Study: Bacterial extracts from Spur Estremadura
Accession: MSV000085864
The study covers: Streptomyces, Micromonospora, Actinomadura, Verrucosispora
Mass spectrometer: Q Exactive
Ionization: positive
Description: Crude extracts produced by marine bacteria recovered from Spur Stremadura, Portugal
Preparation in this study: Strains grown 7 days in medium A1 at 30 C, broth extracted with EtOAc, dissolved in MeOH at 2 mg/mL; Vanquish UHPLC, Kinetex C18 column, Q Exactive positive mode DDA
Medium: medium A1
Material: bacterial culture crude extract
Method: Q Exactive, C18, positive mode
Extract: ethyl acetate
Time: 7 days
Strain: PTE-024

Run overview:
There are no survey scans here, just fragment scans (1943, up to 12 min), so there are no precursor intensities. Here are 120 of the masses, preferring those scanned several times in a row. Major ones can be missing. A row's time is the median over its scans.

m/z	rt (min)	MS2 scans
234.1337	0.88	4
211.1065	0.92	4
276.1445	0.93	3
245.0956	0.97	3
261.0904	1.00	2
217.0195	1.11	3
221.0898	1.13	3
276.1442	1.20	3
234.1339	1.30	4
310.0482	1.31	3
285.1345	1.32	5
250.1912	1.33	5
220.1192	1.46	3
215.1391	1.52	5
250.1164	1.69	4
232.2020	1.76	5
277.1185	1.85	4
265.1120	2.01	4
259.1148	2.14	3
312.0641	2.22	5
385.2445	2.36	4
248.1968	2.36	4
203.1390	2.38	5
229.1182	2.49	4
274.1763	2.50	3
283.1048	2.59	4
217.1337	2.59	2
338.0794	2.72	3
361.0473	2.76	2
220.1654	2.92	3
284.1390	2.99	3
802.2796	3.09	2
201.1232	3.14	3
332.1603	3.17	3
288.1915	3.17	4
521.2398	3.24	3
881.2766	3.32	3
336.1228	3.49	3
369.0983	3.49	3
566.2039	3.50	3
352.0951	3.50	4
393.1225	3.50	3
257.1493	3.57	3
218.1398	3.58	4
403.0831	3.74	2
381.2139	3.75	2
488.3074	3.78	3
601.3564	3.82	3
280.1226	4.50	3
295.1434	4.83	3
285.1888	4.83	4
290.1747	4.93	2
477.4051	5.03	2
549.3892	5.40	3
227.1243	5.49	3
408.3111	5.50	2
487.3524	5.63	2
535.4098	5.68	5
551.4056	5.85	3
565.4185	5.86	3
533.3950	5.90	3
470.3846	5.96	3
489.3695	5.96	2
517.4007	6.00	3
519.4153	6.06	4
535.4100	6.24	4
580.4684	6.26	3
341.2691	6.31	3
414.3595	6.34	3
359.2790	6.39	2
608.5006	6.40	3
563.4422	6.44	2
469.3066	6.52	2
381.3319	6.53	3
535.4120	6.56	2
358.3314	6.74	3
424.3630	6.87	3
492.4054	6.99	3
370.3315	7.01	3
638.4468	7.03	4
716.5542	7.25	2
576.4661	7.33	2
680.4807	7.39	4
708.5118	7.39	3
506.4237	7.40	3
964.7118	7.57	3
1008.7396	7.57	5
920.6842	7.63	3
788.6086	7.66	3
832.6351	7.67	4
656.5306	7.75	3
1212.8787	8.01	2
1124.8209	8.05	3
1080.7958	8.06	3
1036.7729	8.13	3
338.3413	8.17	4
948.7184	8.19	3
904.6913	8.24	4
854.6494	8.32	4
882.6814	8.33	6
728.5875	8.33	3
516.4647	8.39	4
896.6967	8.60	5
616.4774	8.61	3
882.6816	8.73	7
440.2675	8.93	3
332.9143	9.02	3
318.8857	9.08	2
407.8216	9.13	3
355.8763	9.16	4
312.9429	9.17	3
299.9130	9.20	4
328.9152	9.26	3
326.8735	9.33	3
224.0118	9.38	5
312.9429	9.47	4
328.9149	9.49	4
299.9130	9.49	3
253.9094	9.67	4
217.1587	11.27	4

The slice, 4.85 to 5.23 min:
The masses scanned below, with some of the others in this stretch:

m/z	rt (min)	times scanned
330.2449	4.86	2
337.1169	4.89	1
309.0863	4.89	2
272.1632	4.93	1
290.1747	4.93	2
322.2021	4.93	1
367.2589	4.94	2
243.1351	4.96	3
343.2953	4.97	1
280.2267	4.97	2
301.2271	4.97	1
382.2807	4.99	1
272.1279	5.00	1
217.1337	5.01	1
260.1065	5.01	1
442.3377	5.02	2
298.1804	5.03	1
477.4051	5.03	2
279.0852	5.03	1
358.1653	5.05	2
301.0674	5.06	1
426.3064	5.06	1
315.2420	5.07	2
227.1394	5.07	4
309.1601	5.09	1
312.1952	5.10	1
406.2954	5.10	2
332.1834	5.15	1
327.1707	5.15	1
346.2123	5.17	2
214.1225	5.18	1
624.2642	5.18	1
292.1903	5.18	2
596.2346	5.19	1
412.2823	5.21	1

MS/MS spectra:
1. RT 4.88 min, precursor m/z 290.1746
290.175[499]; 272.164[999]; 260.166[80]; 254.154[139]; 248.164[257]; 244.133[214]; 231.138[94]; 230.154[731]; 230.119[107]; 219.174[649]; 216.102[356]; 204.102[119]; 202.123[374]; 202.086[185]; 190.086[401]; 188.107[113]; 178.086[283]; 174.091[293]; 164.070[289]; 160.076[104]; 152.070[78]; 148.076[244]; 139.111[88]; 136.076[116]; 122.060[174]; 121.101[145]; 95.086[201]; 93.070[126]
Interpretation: Composition C17H24NO3+; not identified further.
Peaks:
- m/z 93.070 C7H9+ (loss of C10H15NO3)
- m/z 95.086 C7H11+ (loss of C10H13NO3)
- m/z 121.101 C9H13+ (loss of C8H11NO3)
- m/z 122.060 C7H8NO+ (loss of C10H16O2)
- m/z 136.076 C8H10NO+ (loss of C9H14O2)
- m/z 139.111 C9H15O+ (loss of C8H9NO2)
- m/z 148.076 C9H10NO+ (loss of C8H14O2)
- m/z 152.070 C8H10NO2+ (loss of C9H14O)
- m/z 160.076 C10H10NO+ (loss of C7H14O2)
- m/z 164.070 C9H10NO2+ (loss of C8H14O)
- m/z 174.091 C11H12NO+ (loss of C6H12O2)
- m/z 178.086 C10H12NO2+ (loss of C7H12O)
- m/z 188.107 C12H14NO+ (loss of C5H10O2)
- m/z 190.086 C11H12NO2+ (loss of C6H12O)
- m/z 202.086 C12H12NO2+ (loss of C5H12O)
- m/z 202.123 C13H16NO+ (loss of C4H8O2)
- m/z 204.102 C12H14NO2+ (loss of C5H10O)
- m/z 216.102 C13H14NO2+ (loss of C4H10O)
- m/z 219.174 C15H23O+ (loss of C2HNO2)
- m/z 230.154 C15H20NO+ (loss of C2H4O2)
- m/z 231.138 C15H19O2+ (loss of C2H5NO)
- m/z 244.133 C15H18NO2+ (loss of C2H6O)
- m/z 248.164 C15H22NO2+ (loss of C2H2O)
- m/z 254.154 C17H20NO+ (loss of 2 H2O)
- m/z 260.166 C16H22NO2+ (loss of CH2O)
- m/z 272.164 C17H22NO2+ (loss of H2O)
- m/z 290.175 precursor

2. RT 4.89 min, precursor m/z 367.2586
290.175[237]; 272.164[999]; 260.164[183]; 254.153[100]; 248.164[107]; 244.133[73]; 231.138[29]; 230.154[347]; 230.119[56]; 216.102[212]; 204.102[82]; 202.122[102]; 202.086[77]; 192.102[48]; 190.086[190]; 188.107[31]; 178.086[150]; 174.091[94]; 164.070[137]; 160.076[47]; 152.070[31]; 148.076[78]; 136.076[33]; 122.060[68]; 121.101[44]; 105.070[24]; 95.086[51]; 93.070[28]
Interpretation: Ion C20H35N2O4+, likely [M+NH4]+ of C20H31NO4; structure open.
Peaks:
- m/z 95.086 C7H11+
- m/z 121.101 C9H13+
- m/z 122.060 C7H8NO+
- m/z 148.076 C9H10NO+
- m/z 160.076 C10H10NO+
- m/z 164.070 C9H10NO2+
- m/z 174.091 C11H12NO+
- m/z 178.086 C10H12NO2+ (loss of C10H23NO2)
- m/z 190.086 C11H12NO2+
- m/z 192.102 C11H14NO2+ (loss of C9H21NO2)
- m/z 248.164 C15H22NO2+ (loss of C5H13NO2)
- m/z 254.153 C17H20NO+
- m/z 272.164 C17H22NO2+
- m/z 290.175 C17H24NO3+

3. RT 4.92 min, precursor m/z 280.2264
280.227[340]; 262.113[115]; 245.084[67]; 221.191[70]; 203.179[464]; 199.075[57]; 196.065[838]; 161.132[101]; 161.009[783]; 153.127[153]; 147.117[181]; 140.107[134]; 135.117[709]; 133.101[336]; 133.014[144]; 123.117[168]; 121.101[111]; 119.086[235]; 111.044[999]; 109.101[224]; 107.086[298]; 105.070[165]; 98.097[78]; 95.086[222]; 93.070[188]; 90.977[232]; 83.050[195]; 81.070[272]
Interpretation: Best ion formula, uncertain: C17H30NO2+.
Peaks:
- m/z 81.070 C6H9+ (loss of C11H21NO2)
- m/z 83.050 C5H7O+ (loss of C12H23NO)
- m/z 93.070 C7H9+ (loss of C10H21NO2)
- m/z 95.086 C7H11+ (loss of C10H19NO2)
- m/z 105.070 C8H9+ (loss of C9H21NO2)
- m/z 107.086 C8H11+ (loss of C9H19NO2)
- m/z 109.101 C8H13+ (loss of C9H17NO2)
- m/z 111.044 C6H7O2+ (loss of C11H23N)
- m/z 119.086 C9H11+ (loss of C8H19NO2)
- m/z 121.101 C9H13+ (loss of C8H17NO2)
- m/z 123.117 C9H15+ (loss of C8H15NO2)
- m/z 133.101 C10H13+ (loss of C7H17NO2)
- m/z 135.117 C10H15+ (loss of C7H15NO2)
- m/z 147.117 C11H15+ (loss of C6H15NO2)
- m/z 153.127 C10H17O+ (loss of C7H13NO)
- m/z 161.132 C12H17+ (loss of C5H13NO2)
- m/z 203.179 C15H23+ (loss of C2H7NO2)
- m/z 221.191 C15H25O+ (loss of C2H5NO)
- m/z 280.227 precursor

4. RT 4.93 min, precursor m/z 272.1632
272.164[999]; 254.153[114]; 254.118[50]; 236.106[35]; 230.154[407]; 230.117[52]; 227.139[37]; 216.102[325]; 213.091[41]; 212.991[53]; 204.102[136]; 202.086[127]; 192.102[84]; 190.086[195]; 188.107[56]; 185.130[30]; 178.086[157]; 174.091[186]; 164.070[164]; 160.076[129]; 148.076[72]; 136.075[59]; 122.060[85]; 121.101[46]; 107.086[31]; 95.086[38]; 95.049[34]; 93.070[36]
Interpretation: Ion C17H22NO2+, likely [M+H]+ of C17H21NO2; structure open.
Peaks:
- m/z 93.070 C7H9+ (loss of C10H13NO2)
- m/z 95.049 C6H7O+ (loss of C11H15NO)
- m/z 95.086 C7H11+ (loss of C10H11NO2)
- m/z 107.086 C8H11+ (loss of C9H11NO2)
- m/z 121.101 C9H13+ (loss of C8H9NO2)
- m/z 122.060 C7H8NO+ (loss of C10H14O)
- m/z 136.075 C8H10NO+ (loss of C9H12O)
- m/z 148.076 C9H10NO+ (loss of C8H12O)
- m/z 160.076 C10H10NO+ (loss of C7H12O)
- m/z 164.070 C9H10NO2+ (loss of C8H12)
- m/z 174.091 C11H12NO+ (loss of C6H10O)
- m/z 178.086 C10H12NO2+ (loss of C7H10)
- m/z 188.107 C12H14NO+ (loss of C5H8O)
- m/z 190.086 C11H12NO2+ (loss of C6H10)
- m/z 192.102 C11H14NO2+ (loss of C6H8)
- m/z 202.086 C12H12NO2+ (loss of C5H10)
- m/z 204.102 C12H14NO2+ (loss of C5H8)
- m/z 213.091 C14H13O2+ (loss of C3H9N)
- m/z 216.102 C13H14NO2+ (loss of C4H8)
- m/z 230.117 C14H16NO2+ (loss of C3H6)
- m/z 230.154 C15H20NO+ (loss of C2H2O)
- m/z 254.153 C17H20NO+ (loss of H2O)
- m/z 272.164 precursor

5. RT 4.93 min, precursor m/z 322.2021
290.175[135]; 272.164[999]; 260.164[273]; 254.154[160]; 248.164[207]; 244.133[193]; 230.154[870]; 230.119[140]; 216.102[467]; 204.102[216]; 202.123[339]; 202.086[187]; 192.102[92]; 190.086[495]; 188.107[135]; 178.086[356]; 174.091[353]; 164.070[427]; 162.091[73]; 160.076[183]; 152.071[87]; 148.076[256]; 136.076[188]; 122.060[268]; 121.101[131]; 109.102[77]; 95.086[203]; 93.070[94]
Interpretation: Best ion formula, uncertain: C18H28NO4+.
Peaks:
- m/z 93.070 C7H9+
- m/z 95.086 C7H11+
- m/z 109.102 C8H13+
- m/z 121.101 C9H13+
- m/z 122.060 C7H8NO+
- m/z 136.076 C8H10NO+ (loss of C10H18O3)
- m/z 148.076 C9H10NO+ (loss of C9H18O3)
- m/z 152.071 C8H10NO2+ (loss of C10H18O2)
- m/z 160.076 C10H10NO+ (loss of C8H18O3)
- m/z 162.091 C10H12NO+ (loss of C8H16O3)
- m/z 164.070 C9H10NO2+ (loss of C9H18O2)
- m/z 174.091 C11H12NO+ (loss of C7H16O3)
- m/z 178.086 C10H12NO2+ (loss of C8H16O2)
- m/z 188.107 C12H14NO+ (loss of C6H14O3)
- m/z 190.086 C11H12NO2+ (loss of C7H16O2)
- m/z 192.102 C11H14NO2+ (loss of C7H14O2)
- m/z 202.123 C13H16NO+ (loss of C5H12O3)
- m/z 204.102 C12H14NO2+ (loss of C6H14O2)
- m/z 230.154 C15H20NO+ (loss of C3H8O3)
- m/z 244.133 C15H18NO2+
- m/z 248.164 C15H22NO2+ (loss of C3H6O2)
- m/z 254.154 C17H20NO+
- m/z 260.164 C16H22NO2+ (loss of C2H6O2)
- m/z 272.164 C17H22NO2+
- m/z 290.175 C17H24NO3+ (loss of CH4O)

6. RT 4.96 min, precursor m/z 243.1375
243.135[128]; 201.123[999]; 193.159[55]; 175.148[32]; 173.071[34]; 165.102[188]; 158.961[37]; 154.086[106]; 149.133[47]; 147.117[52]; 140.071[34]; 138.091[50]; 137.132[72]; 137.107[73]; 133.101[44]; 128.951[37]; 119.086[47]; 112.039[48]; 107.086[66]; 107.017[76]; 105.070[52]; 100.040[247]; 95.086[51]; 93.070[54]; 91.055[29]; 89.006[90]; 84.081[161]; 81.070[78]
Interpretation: Fragments with one fitting formula: 147.117 C11H15+, 137.132 C10H17+, 137.107 C8H13N2+, 107.086 C8H11+, 105.070 C8H9+, 95.086 C7H11+, 93.070 C7H9+, 84.081 C5H10N+, 81.070 C6H9+. Often a marker: 84.081 (lysine or pipecolate immonium); isomers are possible. No formula scored well. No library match.

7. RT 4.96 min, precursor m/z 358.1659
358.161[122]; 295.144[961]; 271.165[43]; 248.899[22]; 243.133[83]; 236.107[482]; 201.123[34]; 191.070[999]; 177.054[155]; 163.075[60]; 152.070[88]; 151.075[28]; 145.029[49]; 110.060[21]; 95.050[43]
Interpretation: Best ion formula, uncertain: C20H24NO5+.
Peaks:
- m/z 95.050 C6H7O+
- m/z 145.029 C9H5O2+
- m/z 152.070 C8H10NO2+
- m/z 163.075 C10H11O2+ (loss of C10H13NO3)
- m/z 177.054 C10H9O3+ (loss of C10H15NO2)
- m/z 191.070 C11H11O3+ (loss of C9H13NO2)
- m/z 236.107 C16H14NO+ (loss of C4H10O4)
- m/z 358.161 precursor

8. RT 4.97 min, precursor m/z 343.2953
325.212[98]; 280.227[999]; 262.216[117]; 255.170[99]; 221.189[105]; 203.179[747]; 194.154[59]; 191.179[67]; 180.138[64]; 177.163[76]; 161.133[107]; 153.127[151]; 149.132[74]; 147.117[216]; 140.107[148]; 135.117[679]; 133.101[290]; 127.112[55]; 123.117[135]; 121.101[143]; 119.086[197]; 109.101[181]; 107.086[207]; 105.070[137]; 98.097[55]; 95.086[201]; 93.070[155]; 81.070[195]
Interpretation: Best ion formula, uncertain: C19H39N2O3+.
Peaks:
- m/z 81.070 C6H9+
- m/z 93.070 C7H9+
- m/z 95.086 C7H11+
- m/z 98.097 C6H12N+
- m/z 105.070 C8H9+
- m/z 107.086 C8H11+
- m/z 109.101 C8H13+
- m/z 119.086 C9H11+
- m/z 121.101 C9H13+
- m/z 123.117 C9H15+
- m/z 127.112 C8H15O+
- m/z 133.101 C10H13+
- m/z 135.117 C10H15+
- m/z 140.107 C8H14NO+
- m/z 147.117 C11H15+
- m/z 149.132 C11H17+
- m/z 153.127 C10H17O+ (loss of C9H22N2O2)
- m/z 161.133 C12H17+
- m/z 177.163 C13H21+
- m/z 180.138 C11H18NO+
- m/z 262.216 C17H28NO+
- m/z 280.227 C17H30NO2+

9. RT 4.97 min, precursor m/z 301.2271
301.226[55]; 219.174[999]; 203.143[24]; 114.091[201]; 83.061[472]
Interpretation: Ion C19H29N2O+, likely [M+H]+ of C19H28N2O; structure open. Likely class: Benzene and substituted derivatives.
Possible structures (probability):
- 0.13 2,6-ditert-butyl-4-[(2-methylimidazol-1-yl)methyl]phenol, Cc1nccn1Cc1cc(C(C)(C)C)c(O)c(C(C)(C)C)c1 as [M+H]+
- 0.09 C[n+]1ccn(Cc2cc(C(C)(C)C)c(O)c(C(C)(C)C)c2)c1 as [M]+
- 0.78 none of these
Peaks:
- m/z 83.061 C4H7N2+
- m/z 114.091 C6H12NO+ (loss of C13H17N)
- m/z 219.174 C15H23O+ (loss of C4H6N2)
- m/z 301.226 precursor

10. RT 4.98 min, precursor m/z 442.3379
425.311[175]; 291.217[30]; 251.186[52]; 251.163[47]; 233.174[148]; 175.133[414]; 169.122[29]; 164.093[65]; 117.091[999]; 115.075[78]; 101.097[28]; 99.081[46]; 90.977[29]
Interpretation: Likely PPG (7), CC(O)COC(C)COC(C)COC(C)COC(C)COC(C)COC(C)CO (C21H44O8, [M+NH4]+). Likely class: Organooxygen compounds.
Possible structures for C21H44O8 [M+NH4]+ (probability):
- 0.76 PPG (7), CC(O)COC(C)COC(C)COC(C)COC(C)COC(C)COC(C)CO
- 0.04 CC(O)COCC(C)OCC(C)OCC(C)OCC(C)OCC(C)OCC(C)O
- 0.20 none of these
Peaks:
- m/z 99.081 C6H11O+
- m/z 115.075 C6H11O2+
- m/z 117.091 C6H13O2+
- m/z 175.133 C9H19O3+
- m/z 233.174 C12H25O4+
- m/z 251.186 C12H27O5+ (loss of C9H21NO3)
- m/z 425.311 C21H45O8+ (loss of NH3)

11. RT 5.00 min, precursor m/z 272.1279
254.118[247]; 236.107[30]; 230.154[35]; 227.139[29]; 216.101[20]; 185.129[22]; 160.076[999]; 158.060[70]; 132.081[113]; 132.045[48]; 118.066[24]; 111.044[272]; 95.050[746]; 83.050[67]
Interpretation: Ion C16H18NO3+, likely [M+H]+ of C16H17NO3; structure open.
Peaks:
- m/z 83.050 C5H7O+ (loss of C11H11NO2)
- m/z 95.050 C6H7O+ (loss of C10H11NO2)
- m/z 111.044 C6H7O2+ (loss of C10H11NO)
- m/z 132.045 C8H6NO+ (loss of C8H12O2)
- m/z 132.081 C9H10N+ (loss of C7H8O3)
- m/z 158.060 C10H8NO+ (loss of C6H10O2)
- m/z 160.076 C10H10NO+ (loss of C6H8O2)
- m/z 254.118 C16H16NO2+ (loss of H2O)

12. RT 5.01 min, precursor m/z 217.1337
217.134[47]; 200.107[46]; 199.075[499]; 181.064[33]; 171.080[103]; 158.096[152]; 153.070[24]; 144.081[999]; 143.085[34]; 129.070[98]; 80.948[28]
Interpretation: Likely C3:0 Tryptamine, CCC(=O)NCCc1c[nH]c2ccccc12 (C13H16N2O, [M+H]+). Likely class: Indoles and derivatives.
Possible structures for C13H16N2O [M+H]+ (probability):
- 0.78 C3:0 Tryptamine, CCC(=O)NCCc1c[nH]c2ccccc12
- 0.22 none of these
Peaks:
- m/z 129.070 C10H9+ (loss of C3H8N2O)
- m/z 144.081 C10H10N+ (piece *CCc1c[nH]c2ccccc12)
- m/z 158.096 C11H12N+ (loss of C2H5NO)
- m/z 171.080 C12H11O+ (loss of CH6N2)
- m/z 200.107 C13H14NO+ (loss of NH3)
- m/z 217.134 precursor

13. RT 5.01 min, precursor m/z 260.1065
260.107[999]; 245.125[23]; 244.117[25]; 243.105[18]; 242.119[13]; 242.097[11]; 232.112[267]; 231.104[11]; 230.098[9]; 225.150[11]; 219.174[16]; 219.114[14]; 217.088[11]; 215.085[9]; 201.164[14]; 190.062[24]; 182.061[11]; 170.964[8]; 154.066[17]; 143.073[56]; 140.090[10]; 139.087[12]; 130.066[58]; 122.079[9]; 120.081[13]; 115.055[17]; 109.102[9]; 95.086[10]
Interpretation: Ion C18H14NO+, likely [M+H]+ of C18H13NO; structure open.
Peaks:
- m/z 115.055 C9H7+ (loss of C9H7NO)
- m/z 130.066 C9H8N+ (loss of C9H6O)
- m/z 143.073 C10H9N+•
- m/z 154.066 C11H8N+ (loss of C7H6O)
- m/z 182.061 C12H8NO+ (loss of C6H6)
- m/z 232.112 C17H14N+ (loss of CO)
- m/z 242.097 C18H12N+ (loss of H2O)
- m/z 260.107 precursor

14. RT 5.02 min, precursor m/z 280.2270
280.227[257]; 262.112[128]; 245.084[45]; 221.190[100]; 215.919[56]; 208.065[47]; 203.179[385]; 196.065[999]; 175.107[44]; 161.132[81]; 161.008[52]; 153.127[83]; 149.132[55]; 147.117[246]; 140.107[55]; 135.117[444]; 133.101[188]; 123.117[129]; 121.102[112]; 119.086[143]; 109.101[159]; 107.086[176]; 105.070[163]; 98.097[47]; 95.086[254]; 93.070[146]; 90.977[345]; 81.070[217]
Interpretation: Best ion formula, uncertain: C17H30NO2+.
Peaks:
- m/z 81.070 C6H9+ (loss of C11H21NO2)
- m/z 93.070 C7H9+ (loss of C10H21NO2)
- m/z 95.086 C7H11+ (loss of C10H19NO2)
- m/z 105.070 C8H9+ (loss of C9H21NO2)
- m/z 107.086 C8H11+ (loss of C9H19NO2)
- m/z 109.101 C8H13+ (loss of C9H17NO2)
- m/z 119.086 C9H11+ (loss of C8H19NO2)
- m/z 121.102 C9H13+ (loss of C8H17NO2)
- m/z 123.117 C9H15+ (loss of C8H15NO2)
- m/z 133.101 C10H13+ (loss of C7H17NO2)
- m/z 135.117 C10H15+ (loss of C7H15NO2)
- m/z 147.117 C11H15+ (loss of C6H15NO2)
- m/z 149.132 C11H17+ (loss of C6H13NO2)
- m/z 153.127 C10H17O+ (loss of C7H13NO)
- m/z 161.132 C12H17+ (loss of C5H13NO2)
- m/z 203.179 C15H23+ (loss of C2H7NO2)
- m/z 221.190 C15H25O+ (loss of C2H5NO)
- m/z 280.227 precursor

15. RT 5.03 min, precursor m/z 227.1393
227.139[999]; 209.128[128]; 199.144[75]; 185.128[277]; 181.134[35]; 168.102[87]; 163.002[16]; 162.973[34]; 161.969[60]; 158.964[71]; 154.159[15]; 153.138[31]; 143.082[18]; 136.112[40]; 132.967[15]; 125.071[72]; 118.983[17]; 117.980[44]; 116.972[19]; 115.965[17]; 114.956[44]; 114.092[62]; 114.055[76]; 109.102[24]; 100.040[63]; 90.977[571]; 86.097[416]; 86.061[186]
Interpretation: Composition C11H19N2O3+; not identified further. Likely class: Carboxylic acids and derivatives.
Peaks:
- m/z 86.061 C4H8NO+ (loss of C7H11NO2)
- m/z 86.097 C5H12N+ (loss of C6H7NO3)
- m/z 100.040 C4H6NO2+ (loss of C7H13NO)
- m/z 109.102 C8H13+ (loss of C3H6N2O3)
- m/z 114.055 C5H8NO2+ (loss of C6H11NO)
- m/z 114.092 C6H12NO+ (loss of C5H7NO2)
- m/z 125.071 C6H9N2O+ (loss of C5H10O2)
- m/z 136.112 C9H14N+ (loss of C2H5NO3)
- m/z 153.138 C9H17N2+ (loss of C2H2O3)
- m/z 168.102 C9H14NO2+ (loss of C2H5NO)
- m/z 181.134 C10H17N2O+ (loss of CH2O2)
- m/z 185.128 C9H17N2O2+ (loss of C2H2O)
- m/z 199.144 C10H19N2O2+ (loss of CO)
- m/z 209.128 C11H17N2O2+ (loss of H2O)
- m/z 227.139 precursor

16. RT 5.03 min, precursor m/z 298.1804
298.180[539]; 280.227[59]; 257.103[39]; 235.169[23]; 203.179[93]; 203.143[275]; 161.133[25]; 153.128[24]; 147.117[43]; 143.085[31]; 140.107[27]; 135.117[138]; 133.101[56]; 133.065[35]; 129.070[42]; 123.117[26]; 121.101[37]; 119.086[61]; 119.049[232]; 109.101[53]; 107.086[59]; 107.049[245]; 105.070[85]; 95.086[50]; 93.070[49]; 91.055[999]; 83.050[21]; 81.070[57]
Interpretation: Composition C19H24NO2+; not identified further.
Peaks:
- m/z 81.070 C6H9+
- m/z 91.055 C7H7+
- m/z 93.070 C7H9+
- m/z 95.086 C7H11+
- m/z 105.070 C8H9+ (loss of C11H15NO2)
- m/z 107.049 C7H7O+ (loss of C12H17NO)
- m/z 107.086 C8H11+ (loss of C11H13NO2)
- m/z 109.101 C8H13+ (loss of C11H11NO2)
- m/z 119.049 C8H7O+ (loss of C11H17NO)
- m/z 119.086 C9H11+ (loss of C10H13NO2)
- m/z 129.070 C10H9+ (loss of C9H15NO2)
- m/z 133.101 C10H13+ (loss of C9H11NO2)
- m/z 135.117 C10H15+ (loss of C9H9NO2)
- m/z 147.117 C11H15+ (loss of C8H9NO2)
- m/z 203.143 C14H19O+ (loss of C5H5NO)
- m/z 298.180 precursor

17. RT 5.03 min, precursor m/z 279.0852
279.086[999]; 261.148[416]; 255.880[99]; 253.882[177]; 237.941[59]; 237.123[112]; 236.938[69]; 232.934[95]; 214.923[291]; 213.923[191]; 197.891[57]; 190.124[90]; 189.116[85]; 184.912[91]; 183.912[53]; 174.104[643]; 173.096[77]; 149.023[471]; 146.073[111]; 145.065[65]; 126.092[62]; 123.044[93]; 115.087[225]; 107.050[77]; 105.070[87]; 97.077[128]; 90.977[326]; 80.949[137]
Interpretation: Fragments with one fitting formula: 126.092 C7H12NO+, 123.044 C7H7O2+, 115.087 C5H11N2O+, 107.050 C7H7O+, 105.070 C8H9+, 97.077 C5H9N2+. No formula scored well. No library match.

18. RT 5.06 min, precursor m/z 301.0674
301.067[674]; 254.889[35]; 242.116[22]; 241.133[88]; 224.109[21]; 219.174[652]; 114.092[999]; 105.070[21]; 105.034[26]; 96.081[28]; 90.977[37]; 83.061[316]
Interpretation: Fragments with one fitting formula: 83.061 C4H7N2+. No formula scored well. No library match.

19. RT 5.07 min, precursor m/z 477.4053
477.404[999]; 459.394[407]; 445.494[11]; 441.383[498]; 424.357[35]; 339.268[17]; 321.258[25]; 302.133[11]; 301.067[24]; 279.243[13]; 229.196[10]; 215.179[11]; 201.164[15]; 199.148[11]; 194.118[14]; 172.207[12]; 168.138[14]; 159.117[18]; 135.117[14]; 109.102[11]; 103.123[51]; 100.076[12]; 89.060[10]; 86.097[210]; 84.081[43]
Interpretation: Ion C29H53N2O3+, likely [M+H]+ of C29H52N2O3; structure open. Likely class: Steroids and steroid derivatives.
Possible structures for C29H52N2O3 [M+H]+ (probability):
- 0.10 CC(CCC(=O)NCCCCCN)C1CCC2C3CC(O)C4CC(O)CCC4(C)C3CCC12C (in silico)
- 0.05 CC(CCC(=O)NCCCN(C)C)C1CCC2C3CCC4CC(O)CCC4(C)C3CC(O)C12C
- 0.85 none of these
Peaks:
- m/z 84.081 C5H10N+
- m/z 86.097 C5H12N+
- m/z 103.123 C5H15N2+
- m/z 424.357 C29H46NO+ (loss of 2 H2O + NH3)
- m/z 441.383 C29H49N2O+ (loss of 2 H2O)
- m/z 459.394 C29H51N2O2+ (loss of H2O)
- m/z 477.404 precursor

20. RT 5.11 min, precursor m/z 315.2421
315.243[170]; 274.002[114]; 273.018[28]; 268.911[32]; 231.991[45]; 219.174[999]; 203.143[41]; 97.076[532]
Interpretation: Best ion formula, uncertain: C20H31N2O+. Likely class: Benzene and substituted derivatives.
Peaks:
- m/z 97.076 C5H9N2+
- m/z 203.143 C14H19O+ (loss of C6H12N2)
- m/z 219.174 C15H23O+ (loss of C5H8N2)
- m/z 315.243 precursor

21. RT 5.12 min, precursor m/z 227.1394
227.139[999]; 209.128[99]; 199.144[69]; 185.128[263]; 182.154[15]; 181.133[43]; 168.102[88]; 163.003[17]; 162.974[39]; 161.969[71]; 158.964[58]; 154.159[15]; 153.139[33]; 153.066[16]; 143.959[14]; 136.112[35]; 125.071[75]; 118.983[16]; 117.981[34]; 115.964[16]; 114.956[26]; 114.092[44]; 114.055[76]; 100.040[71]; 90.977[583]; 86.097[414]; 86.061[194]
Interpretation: Ion C11H19N2O3+, likely [M+H]+ of C11H18N2O3; structure open. Likely class: Carboxylic acids and derivatives.
Possible structures for C11H18N2O3 [M+H]+ (probability):
- 0.09 cyclo(L-Leu-L-4-Hyp), CC(C)CC1NC(=O)C2CC(O)CN2C1=O
- 0.08 CCC(C)C1NC(=O)C2CC(O)CN2C1=O
- 0.07 CC(C)CC1NC(=O)C2C(O)CCN2C1=O
- 0.03 CC(C)CC1N=C(O)C2CCC(O)N2C1=O
- 0.73 none of these
Peaks:
- m/z 86.061 C4H8NO+ (loss of C7H11NO2)
- m/z 86.097 C5H12N+ (loss of C6H7NO3)
- m/z 100.040 C4H6NO2+ (loss of C7H13NO)
- m/z 114.055 C5H8NO2+ (loss of C6H11NO)
- m/z 114.092 C6H12NO+ (loss of C5H7NO2)
- m/z 125.071 C6H9N2O+ (loss of C5H10O2)
- m/z 136.112 C9H14N+ (loss of C2H5NO3)
- m/z 153.139 C9H17N2+ (loss of C2H2O3)
- m/z 168.102 C9H14NO2+ (loss of C2H5NO)
- m/z 181.133 C10H17N2O+ (loss of CH2O2)
- m/z 185.128 C9H17N2O2+ (loss of C2H2O)
- m/z 199.144 C10H19N2O2+ (loss of CO)
- m/z 209.128 C11H17N2O2+ (loss of H2O)
- m/z 227.139 precursor

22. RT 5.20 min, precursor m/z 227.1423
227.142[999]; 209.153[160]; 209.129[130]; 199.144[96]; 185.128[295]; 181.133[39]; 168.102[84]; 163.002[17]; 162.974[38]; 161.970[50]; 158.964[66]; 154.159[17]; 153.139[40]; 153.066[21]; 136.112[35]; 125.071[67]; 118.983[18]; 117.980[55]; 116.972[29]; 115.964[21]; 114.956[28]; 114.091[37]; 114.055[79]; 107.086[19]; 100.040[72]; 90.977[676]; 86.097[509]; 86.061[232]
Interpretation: No formula scored well. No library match.

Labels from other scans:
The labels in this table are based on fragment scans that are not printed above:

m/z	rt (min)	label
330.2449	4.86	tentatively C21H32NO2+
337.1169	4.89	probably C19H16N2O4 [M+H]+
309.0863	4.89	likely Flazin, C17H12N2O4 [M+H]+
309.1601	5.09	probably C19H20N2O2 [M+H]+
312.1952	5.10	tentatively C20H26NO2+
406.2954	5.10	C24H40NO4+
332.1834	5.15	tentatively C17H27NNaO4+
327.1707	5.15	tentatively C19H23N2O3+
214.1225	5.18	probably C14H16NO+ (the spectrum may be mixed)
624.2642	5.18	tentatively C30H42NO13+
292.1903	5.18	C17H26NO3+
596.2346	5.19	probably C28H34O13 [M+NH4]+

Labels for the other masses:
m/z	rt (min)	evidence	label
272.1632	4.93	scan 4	probably C17H21NO2 [M+H]+
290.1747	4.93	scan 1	C17H24NO3+
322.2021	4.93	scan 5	tentatively C18H28NO4+
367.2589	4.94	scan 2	probably C20H31NO4 [M+NH4]+
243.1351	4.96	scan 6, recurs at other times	unknown (perhaps background, or a peak's tail)
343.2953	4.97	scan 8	tentatively C19H39N2O3+
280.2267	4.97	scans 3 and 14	tentatively C17H30NO2+
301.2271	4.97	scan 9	probably C19H28N2O [M+H]+
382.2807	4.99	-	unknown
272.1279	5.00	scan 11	probably C16H17NO3 [M+H]+
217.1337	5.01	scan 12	likely C3:0 Tryptamine, C13H16N2O [M+H]+
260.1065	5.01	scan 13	probably C18H13NO [M+H]+
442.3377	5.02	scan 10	likely PPG (7), C21H44O8 [M+NH4]+, usually a lab contaminant
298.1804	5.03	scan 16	C19H24NO2+
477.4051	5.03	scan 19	probably C29H52N2O3 [M+H]+
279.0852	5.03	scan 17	unknown
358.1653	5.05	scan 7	tentatively C20H24NO5+
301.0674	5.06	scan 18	unknown
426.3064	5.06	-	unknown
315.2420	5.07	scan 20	tentatively C20H31N2O+
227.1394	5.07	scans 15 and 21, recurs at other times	probably C11H18N2O3 [M+H]+ (perhaps background, or a peak's tail)
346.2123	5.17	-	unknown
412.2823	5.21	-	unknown